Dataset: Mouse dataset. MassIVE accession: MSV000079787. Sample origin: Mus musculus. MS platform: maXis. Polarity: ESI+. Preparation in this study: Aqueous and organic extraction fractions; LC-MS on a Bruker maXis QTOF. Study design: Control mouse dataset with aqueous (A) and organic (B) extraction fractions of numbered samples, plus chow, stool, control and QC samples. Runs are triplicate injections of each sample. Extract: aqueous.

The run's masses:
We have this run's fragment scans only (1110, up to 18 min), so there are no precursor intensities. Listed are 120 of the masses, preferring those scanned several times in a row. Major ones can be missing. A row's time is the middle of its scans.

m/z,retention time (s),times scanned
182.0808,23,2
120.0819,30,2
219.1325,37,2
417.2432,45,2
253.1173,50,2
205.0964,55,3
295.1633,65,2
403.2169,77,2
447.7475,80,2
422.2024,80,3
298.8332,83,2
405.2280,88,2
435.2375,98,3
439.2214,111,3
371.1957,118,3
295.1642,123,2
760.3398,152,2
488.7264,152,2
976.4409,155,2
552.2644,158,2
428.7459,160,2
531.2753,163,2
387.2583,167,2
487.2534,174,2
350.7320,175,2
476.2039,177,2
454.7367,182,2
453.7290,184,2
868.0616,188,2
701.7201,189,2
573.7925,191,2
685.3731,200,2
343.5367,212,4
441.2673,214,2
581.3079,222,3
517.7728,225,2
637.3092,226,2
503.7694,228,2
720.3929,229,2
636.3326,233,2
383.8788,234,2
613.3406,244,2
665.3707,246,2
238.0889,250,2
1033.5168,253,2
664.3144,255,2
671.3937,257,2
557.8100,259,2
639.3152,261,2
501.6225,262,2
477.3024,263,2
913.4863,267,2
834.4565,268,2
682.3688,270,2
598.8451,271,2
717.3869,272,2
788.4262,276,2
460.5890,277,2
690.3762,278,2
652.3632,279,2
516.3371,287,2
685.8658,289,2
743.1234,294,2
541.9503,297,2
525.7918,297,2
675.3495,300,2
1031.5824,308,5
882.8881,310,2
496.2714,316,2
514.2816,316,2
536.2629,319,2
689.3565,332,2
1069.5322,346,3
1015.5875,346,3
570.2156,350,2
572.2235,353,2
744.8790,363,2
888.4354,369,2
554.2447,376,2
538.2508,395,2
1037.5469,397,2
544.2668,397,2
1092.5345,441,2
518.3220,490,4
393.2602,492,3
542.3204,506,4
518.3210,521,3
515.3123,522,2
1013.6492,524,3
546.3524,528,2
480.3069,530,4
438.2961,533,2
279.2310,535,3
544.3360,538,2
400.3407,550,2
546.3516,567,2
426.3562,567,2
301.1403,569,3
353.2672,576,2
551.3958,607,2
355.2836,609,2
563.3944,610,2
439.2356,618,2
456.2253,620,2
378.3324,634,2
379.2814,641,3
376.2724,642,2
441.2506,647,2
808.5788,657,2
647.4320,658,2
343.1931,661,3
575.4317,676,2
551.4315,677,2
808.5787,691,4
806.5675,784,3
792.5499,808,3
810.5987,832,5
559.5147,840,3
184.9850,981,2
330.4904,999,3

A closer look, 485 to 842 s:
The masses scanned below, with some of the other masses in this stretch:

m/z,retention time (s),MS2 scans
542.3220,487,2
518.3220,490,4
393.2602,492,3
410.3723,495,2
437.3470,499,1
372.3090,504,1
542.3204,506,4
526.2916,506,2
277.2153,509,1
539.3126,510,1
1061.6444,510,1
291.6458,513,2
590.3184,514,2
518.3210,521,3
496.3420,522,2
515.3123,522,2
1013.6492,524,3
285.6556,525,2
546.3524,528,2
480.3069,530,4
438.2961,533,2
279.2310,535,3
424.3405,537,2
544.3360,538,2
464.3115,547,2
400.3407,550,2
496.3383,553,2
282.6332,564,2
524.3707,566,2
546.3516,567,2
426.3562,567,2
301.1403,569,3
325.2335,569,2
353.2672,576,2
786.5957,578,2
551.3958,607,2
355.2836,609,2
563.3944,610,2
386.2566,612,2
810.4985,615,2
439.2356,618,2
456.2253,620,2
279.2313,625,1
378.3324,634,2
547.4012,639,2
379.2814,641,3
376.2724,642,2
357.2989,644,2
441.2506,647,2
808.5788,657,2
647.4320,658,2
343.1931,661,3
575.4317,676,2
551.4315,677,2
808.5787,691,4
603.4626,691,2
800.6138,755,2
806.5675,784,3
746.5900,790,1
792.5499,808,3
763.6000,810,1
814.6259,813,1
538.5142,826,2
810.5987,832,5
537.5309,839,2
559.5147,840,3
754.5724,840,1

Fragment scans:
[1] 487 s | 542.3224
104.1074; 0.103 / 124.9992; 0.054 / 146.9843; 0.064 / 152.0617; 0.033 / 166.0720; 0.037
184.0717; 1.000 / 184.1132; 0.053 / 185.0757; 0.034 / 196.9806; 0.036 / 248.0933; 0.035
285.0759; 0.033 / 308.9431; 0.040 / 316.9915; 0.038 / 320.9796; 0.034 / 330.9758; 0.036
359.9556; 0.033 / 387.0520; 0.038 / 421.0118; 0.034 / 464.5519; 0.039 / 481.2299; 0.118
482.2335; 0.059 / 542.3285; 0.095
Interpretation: Likely the lipid LPC 20:5 (C28H48NO7P, [M+H]+). Confidence 0.76.
Peaks:
104.1074 C5H14NO+
124.9992 C2H6O4P+
146.9843 C4H4O4P+
184.0717 C5H15NO4P+

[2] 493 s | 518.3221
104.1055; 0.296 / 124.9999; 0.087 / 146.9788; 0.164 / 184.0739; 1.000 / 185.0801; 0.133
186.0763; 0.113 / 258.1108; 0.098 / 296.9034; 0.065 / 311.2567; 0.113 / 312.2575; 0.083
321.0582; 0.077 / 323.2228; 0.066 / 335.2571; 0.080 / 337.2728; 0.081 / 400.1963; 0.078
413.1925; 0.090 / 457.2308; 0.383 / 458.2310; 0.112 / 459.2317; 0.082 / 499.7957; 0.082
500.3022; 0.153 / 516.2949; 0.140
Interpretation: A weak lead: LPC 18:3, C26H48NO7P, [M+H]+. Confidence 0.59.
Peaks:
104.1055 C5H14NO+
124.9999 C2H6O4P+
311.2567 C19H35O3+
335.2571 C21H35O3+ (C5H14NO4P lost)
337.2728 C21H37O3+ (C5H12NO4P lost)

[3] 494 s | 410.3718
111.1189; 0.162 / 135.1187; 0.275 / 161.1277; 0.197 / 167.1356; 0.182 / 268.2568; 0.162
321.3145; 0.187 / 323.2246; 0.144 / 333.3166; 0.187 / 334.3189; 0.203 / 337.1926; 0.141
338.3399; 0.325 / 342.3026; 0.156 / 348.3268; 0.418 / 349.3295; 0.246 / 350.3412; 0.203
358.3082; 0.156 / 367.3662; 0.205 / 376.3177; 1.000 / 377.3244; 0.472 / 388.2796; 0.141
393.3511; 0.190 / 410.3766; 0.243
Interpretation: Mass differences fit HNCO to 367.3662.

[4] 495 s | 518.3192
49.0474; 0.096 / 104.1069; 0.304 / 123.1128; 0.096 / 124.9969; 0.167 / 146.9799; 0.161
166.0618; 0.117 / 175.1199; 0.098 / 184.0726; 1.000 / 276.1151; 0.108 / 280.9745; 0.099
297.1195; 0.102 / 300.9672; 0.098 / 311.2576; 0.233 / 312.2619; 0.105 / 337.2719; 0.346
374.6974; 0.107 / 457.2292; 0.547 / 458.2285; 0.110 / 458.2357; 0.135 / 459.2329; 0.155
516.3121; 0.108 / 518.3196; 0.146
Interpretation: Ion formula C26H49NO7P+; adduct and structure open. A better scan would help confirm this. Confidence 0.91.
Peaks:
104.1069 C5H14NO+
166.0618 C5H13NO3P+
184.0726 C5H15NO4P+
311.2576 C19H35O3+
337.2719 C21H37O3+ (C5H12NO4P lost)
518.3196 C26H49NO7P+ precursor

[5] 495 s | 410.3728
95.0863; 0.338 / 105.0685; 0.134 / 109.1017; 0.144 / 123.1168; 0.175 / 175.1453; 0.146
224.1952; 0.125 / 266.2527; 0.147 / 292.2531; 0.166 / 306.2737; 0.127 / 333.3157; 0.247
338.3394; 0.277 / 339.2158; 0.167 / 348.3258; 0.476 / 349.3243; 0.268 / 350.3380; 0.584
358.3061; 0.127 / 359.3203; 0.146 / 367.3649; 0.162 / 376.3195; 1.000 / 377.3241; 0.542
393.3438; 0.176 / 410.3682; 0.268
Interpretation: Mass differences fit HNCO to 367.3649. Fragments with one fitting formula: 123.1168 C9H15+, 109.1017 C8H13+.

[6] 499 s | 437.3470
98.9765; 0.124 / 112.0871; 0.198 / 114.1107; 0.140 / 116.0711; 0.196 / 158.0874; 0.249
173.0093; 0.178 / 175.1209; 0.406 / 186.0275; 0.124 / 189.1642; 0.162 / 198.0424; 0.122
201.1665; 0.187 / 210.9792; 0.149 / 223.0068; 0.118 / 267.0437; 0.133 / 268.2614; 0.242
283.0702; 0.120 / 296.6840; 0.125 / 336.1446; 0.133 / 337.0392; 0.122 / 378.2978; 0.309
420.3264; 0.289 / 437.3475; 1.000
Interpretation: Ion formula C24H45N4O3+; adduct and structure open. A better scan would help confirm this.

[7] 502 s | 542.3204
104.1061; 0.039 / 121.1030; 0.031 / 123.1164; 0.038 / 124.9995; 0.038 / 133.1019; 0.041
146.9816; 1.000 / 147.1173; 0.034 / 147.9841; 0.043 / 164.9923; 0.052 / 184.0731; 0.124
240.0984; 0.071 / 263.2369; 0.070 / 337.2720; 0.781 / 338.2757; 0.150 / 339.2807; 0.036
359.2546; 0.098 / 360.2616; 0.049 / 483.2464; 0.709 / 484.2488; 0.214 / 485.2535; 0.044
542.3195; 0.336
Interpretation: Likely formula C26H50NO7P ([M+Na]+, ion C26H50NNaO7P+). Confidence 0.98. Class: Glycerophospholipids.
Peaks:
146.9816 C2H5NaO4P+
164.9923 C2H7NaO5P+
263.2369 C18H31O+
360.2616 C17H40NNaO3P+ (C9H10O4 lost)
483.2464 C23H41NaO7P+ (C3H9N lost)
542.3195 C26H50NNaO7P+ precursor

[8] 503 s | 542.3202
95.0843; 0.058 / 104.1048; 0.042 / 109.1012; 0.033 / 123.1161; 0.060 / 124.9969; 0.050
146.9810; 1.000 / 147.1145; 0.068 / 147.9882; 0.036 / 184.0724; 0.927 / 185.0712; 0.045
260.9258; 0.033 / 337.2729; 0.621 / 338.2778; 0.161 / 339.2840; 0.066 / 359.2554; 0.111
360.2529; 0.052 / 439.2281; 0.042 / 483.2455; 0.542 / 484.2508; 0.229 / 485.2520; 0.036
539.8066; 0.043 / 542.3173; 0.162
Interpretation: Ion formula C26H50NNaO7P+; adduct and structure open. Confidence 1.00. Class: Glycerophospholipids.
Peaks:
95.0843 C7H11+
123.1161 C9H15+
146.9810 C2H5NaO4P+
337.2729 C21H37O3+
483.2455 C23H41NaO7P+ (C3H9N lost)
542.3173 C26H50NNaO7P+ precursor

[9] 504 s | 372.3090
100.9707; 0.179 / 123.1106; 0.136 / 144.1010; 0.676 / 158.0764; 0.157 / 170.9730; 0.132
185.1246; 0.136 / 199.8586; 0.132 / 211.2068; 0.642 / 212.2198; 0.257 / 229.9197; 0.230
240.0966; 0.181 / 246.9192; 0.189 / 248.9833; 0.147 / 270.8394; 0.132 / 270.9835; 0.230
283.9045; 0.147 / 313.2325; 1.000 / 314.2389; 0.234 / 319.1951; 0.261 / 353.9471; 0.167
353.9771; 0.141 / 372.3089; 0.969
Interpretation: Ion formula C21H42NO4+; adduct and structure open. Some main peaks are unassigned, so the spectrum may be mixed.

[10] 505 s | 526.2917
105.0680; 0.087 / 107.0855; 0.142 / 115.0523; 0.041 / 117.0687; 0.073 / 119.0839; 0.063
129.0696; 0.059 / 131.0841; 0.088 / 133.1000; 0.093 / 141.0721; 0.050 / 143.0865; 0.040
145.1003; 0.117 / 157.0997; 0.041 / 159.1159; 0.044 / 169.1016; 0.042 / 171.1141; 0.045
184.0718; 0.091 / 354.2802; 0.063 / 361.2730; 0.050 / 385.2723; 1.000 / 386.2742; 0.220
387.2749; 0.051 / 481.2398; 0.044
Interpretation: Ion formula probably C27H45NO7P+. Confidence 0.84. Class: Glycerophospholipids.
Peaks:
107.0855 C8H11+
117.0687 C9H9+
129.0696 C10H9+
131.0841 C10H11+
133.1000 C10H13+
145.1003 C11H13+
157.0997 C12H13+
159.1159 C12H15+
169.1016 C13H13+
184.0718 C5H15NO4P+
361.2730 C23H37O3+ (C4H8NO4P lost)
385.2723 C25H37O3+ (C2H8NO4P lost)

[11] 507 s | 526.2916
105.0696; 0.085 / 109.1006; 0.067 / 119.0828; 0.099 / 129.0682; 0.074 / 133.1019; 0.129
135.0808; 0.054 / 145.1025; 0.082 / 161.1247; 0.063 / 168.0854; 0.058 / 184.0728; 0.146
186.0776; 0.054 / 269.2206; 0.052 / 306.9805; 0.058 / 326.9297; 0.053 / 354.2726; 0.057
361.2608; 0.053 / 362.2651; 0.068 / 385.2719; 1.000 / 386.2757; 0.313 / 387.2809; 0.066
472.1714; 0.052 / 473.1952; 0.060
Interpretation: Ion formula C27H45NO7P+; adduct and structure open. Confidence 0.98. Class: Glycerophospholipids.
Peaks:
105.0696 C8H9+
109.1006 C8H13+
135.0808 C9H11O+
184.0728 C5H15NO4P+
385.2719 C25H37O3+ (C2H8NO4P lost)

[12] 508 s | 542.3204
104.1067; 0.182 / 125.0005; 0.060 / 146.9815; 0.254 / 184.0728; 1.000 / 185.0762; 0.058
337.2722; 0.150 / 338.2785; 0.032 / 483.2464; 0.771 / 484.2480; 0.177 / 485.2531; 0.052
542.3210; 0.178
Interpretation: Ion formula probably C26H50NNaO7P+. Confidence 0.87. Class: Glycerophospholipids.
Peaks:
104.1067 C5H14NO+
146.9815 C2H5NaO4P+
483.2464 C23H41NaO7P+ (C3H9N lost)
542.3210 C26H50NNaO7P+ precursor

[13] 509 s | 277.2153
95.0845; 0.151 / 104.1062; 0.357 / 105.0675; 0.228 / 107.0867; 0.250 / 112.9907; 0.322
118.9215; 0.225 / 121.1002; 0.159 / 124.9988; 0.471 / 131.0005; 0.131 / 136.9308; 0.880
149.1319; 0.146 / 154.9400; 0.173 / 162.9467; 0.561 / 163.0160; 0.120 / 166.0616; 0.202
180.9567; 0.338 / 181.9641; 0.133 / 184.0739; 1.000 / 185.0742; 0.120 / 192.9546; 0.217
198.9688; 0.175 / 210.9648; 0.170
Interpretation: Fragments with one fitting formula: 149.1319 C11H17+, 121.1002 C9H13+, 95.0845 C7H11+.

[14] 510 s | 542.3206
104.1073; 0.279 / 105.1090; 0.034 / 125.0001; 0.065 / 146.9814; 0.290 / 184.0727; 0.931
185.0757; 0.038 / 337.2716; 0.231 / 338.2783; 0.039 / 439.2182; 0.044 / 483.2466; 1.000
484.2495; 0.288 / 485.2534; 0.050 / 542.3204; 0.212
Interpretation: Ion formula probably C26H50NNaO7P+. Confidence 0.87. Class: Glycerophospholipids.
Peaks:
104.1073 C5H14NO+
146.9814 C2H5NaO4P+
439.2182 C21H37NaO6P+ (C5H13NO lost)
483.2466 C23H41NaO7P+ (C3H9N lost)
542.3204 C26H50NNaO7P+ precursor

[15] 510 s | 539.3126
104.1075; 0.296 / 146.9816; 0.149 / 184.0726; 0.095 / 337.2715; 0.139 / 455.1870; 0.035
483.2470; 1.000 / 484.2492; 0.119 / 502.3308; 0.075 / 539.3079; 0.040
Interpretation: Mass differences fit C4H8 to 483.2470. Fragments with one fitting formula: 104.1075 C5H14NO+. Often a marker: 104.1075 (choline); isomers are possible.

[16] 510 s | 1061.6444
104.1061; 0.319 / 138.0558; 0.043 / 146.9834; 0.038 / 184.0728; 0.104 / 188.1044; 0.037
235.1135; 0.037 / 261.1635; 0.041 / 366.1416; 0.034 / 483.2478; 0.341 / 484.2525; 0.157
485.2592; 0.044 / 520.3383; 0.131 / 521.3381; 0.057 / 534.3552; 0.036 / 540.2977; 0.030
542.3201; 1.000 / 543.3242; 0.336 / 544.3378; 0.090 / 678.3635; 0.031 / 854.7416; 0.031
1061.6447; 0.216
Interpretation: Elutes with scan 7, and together they fit one molecule, C26H50NO7P, as [M+Na]+ there and [2M+Na]+ here. That would make the ion C52H100N2NaO14P2+.

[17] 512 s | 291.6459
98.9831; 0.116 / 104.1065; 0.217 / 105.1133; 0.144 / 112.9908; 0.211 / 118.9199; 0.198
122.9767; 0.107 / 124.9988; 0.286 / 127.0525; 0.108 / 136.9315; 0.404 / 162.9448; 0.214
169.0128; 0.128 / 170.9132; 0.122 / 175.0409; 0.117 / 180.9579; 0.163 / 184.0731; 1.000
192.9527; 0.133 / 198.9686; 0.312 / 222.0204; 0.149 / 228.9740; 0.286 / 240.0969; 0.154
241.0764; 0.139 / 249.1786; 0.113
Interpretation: No annotation.

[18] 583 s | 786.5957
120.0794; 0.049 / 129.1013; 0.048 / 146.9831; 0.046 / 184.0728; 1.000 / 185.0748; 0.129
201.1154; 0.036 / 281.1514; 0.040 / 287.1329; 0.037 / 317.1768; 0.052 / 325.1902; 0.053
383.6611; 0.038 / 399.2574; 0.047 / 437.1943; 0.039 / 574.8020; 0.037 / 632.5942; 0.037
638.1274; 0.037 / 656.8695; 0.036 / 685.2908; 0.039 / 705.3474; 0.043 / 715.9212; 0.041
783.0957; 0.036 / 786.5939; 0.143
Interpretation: Ion formula C44H85NO8P+; adduct and structure open. Confidence 0.95. Class: Glycerophospholipids.
Peaks:
146.9831 C4H4O4P+
184.0728 C5H15NO4P+
325.1902 C18H30O3P+
786.5939 C44H85NO8P+ precursor

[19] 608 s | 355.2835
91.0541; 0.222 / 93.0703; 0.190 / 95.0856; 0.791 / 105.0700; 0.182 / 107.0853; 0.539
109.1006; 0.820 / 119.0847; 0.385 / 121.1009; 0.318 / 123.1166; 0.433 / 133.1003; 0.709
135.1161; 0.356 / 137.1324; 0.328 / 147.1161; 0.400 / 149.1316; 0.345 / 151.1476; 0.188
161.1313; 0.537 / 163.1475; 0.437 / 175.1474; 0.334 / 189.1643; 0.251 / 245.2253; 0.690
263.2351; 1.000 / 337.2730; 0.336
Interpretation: Likely formula C21H38O4 ([M+H]+, ion C21H39O4+). Confidence 0.97. Class: Fatty Acyls.
Peaks:
91.0541 C7H7+
93.0703 C7H9+
95.0856 C7H11+
105.0700 C8H9+
107.0853 C8H11+
109.1006 C8H13+
119.0847 C9H11+
121.1009 C9H13+
123.1166 C9H15+
133.1003 C10H13+
135.1161 C10H15+
137.1324 C10H17+
147.1161 C11H15+
149.1316 C11H17+
151.1476 C11H19+
161.1313 C12H17+
163.1475 C12H19+ (C9H20O4 lost)
175.1474 C13H19+
189.1643 C14H21+
245.2253 C18H29+
263.2351 C18H31O+ (C3H8O3 lost)
337.2730 C21H37O3+ (H2O lost)

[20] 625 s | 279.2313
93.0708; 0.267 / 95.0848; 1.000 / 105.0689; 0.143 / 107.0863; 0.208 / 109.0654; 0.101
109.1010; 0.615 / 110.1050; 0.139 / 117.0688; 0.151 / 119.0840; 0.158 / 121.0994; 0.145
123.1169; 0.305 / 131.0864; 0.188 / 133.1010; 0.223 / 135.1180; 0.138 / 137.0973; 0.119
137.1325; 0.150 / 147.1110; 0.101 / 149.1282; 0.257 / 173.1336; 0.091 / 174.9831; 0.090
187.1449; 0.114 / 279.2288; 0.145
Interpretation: Ion formula C18H31O2+; adduct and structure open. Confidence 1.00.
Peaks:
95.0848 C7H11+ (C11H20O2 lost)
105.0689 C8H9+ (C10H22O2 lost)
109.0654 C7H9O+ (C11H22O lost)
109.1010 C8H13+ (C10H18O2 lost)
117.0688 C9H9+
119.0840 C9H11+ (C9H20O2 lost)
123.1169 C9H15+ (C9H16O2 lost)
133.1010 C10H13+ (C8H18O2 lost)
137.1325 C10H17+ (C8H14O2 lost)
279.2288 C18H31O2+ precursor

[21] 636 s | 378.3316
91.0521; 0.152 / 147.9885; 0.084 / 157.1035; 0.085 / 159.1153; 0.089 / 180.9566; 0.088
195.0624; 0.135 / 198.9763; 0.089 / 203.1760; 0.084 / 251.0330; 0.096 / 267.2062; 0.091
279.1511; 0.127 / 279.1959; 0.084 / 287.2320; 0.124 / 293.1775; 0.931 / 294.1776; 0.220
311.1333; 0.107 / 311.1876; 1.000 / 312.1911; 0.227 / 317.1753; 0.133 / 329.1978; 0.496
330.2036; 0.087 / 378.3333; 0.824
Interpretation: No confident match or formula.

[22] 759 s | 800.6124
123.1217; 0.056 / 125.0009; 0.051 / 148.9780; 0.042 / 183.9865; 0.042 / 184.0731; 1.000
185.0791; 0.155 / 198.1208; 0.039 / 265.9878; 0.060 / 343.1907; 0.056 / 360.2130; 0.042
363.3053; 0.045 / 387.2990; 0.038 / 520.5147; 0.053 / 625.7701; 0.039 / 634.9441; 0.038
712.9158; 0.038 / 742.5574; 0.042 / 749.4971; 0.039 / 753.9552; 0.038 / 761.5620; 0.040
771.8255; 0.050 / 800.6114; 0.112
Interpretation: Ion formula probably C45H87NO8P+.
Peaks:
184.0731 C5H15NO4P+
343.1907 C21H27O4+
360.2130 C14H35NO7P+
363.3053 C27H39+
800.6114 C45H87NO8P+ precursor

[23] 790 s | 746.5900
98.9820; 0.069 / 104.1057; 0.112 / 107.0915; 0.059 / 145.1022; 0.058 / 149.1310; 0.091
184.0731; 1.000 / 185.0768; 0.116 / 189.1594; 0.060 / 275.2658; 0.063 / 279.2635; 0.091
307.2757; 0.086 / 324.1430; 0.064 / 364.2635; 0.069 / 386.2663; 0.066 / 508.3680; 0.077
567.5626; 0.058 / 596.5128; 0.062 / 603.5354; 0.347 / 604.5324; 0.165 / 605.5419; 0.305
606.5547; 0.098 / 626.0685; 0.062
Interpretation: Fragments with one fitting formula: 104.1057 C5H14NO+.

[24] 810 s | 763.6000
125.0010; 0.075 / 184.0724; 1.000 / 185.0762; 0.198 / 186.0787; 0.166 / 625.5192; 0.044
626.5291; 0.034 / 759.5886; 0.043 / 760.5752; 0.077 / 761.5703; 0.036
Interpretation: A weak lead: PC 34:0, C42H84NO8P, [M+H]+. What was isolated is the M+1 isotope of that ion. Confidence 0.56.

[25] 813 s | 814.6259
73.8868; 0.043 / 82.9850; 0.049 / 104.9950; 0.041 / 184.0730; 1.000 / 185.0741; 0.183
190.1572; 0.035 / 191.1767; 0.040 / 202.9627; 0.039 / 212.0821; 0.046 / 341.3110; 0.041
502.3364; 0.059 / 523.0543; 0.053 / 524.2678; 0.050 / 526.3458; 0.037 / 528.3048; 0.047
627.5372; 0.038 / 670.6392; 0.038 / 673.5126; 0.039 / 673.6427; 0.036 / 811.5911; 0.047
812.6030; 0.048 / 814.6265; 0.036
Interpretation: Level 3: PC 38:2 | C46H88NO8P | [M+H]+.
Peaks:
184.0730 C5H15NO4P+
814.6265 C46H89NO8P+ precursor

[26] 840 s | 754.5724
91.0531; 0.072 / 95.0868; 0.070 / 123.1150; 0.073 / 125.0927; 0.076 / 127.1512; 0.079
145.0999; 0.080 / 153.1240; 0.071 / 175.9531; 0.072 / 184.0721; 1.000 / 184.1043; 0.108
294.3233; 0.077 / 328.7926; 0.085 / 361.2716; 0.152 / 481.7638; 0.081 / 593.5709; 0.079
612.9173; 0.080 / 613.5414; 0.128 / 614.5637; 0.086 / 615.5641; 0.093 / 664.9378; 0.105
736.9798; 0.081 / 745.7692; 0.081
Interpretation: Ion formula probably C43H81NO7P+. Confidence 0.76. Class: Glycerophospholipids.
Peaks:
91.0531 C7H7+
145.0999 C11H13+
184.0721 C5H15NO4P+
361.2716 C23H37O3+
614.5637 C37H77NO3P+ (C6H4O4 lost)

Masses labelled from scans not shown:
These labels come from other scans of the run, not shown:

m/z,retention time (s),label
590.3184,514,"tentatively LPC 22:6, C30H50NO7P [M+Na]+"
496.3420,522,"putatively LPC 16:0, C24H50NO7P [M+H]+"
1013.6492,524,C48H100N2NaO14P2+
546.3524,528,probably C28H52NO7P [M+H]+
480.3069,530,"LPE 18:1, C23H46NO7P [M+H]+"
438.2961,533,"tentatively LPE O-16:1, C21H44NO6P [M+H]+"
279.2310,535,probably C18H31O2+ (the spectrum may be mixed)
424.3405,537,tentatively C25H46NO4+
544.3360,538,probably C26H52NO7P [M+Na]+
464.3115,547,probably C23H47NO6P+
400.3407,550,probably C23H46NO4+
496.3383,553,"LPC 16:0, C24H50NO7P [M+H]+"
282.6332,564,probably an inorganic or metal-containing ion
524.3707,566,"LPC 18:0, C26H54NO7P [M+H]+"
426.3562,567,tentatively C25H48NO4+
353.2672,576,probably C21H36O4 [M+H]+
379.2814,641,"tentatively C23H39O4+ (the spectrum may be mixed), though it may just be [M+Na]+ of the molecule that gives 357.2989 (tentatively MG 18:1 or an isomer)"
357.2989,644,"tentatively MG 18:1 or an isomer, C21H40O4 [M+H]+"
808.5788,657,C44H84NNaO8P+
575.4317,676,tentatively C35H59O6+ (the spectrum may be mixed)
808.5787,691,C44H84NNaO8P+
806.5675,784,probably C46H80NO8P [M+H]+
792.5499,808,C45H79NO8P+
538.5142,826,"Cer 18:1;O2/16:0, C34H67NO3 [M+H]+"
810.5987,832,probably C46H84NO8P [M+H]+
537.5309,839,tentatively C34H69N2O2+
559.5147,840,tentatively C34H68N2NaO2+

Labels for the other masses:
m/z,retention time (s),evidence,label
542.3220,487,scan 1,"likely LPC 20:5, C28H48NO7P [M+H]+"
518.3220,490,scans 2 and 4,"tentatively LPC 18:3, C26H48NO7P [M+H]+"
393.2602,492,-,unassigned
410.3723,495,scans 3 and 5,unassigned
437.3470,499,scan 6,probably C24H45N4O3+
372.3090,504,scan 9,probably C21H42NO4+ (the spectrum may be mixed)
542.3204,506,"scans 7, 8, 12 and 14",probably C26H50NO7P [M+Na]+
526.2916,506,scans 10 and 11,tentatively C27H45NO7P+
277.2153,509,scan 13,unassigned
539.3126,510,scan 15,unassigned
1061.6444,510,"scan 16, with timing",probably [2M+Na]+ of the molecule that gives 542.3204 (C26H50NO7P)
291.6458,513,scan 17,unassigned
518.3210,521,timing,probably [M+Na]+ of the molecule that gives 496.3420 (putatively LPC 16:0)
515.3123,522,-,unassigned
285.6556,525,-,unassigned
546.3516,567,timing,probably [M+Na]+ of the molecule that gives 524.3707 (LPC 18:0)
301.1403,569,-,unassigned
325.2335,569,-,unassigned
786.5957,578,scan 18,C44H85NO8P+
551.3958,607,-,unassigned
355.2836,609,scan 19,probably C21H38O4 [M+H]+
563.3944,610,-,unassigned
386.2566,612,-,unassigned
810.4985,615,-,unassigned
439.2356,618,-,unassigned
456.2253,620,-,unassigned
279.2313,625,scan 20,C18H31O2+
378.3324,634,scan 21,unassigned
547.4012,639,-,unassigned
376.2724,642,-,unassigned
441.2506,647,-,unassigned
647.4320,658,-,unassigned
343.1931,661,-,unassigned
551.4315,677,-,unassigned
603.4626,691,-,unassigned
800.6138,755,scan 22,tentatively C45H87NO8P+
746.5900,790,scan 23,unassigned
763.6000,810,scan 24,perhaps an isotope peak of C42H85NO8P+
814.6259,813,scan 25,"PC 38:2, C46H88NO8P [M+H]+"
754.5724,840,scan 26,tentatively C43H81NO7P+

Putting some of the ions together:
- At 506 s, 2 masses probably come from one molecule, C26H50NO7P: 542.3204 [M+Na]+ and 1061.6444 [2M+Na]+.
- At 522 s, 2 masses probably come from one molecule, putatively LPC 16:0 (C24H50NO7P): 496.3420 [M+H]+ and 518.3210 [M+Na]+.
- At 566 s, 2 masses probably come from one molecule, LPC 18:0 (C26H54NO7P): 524.3707 [M+H]+ and 546.3516 [M+Na]+.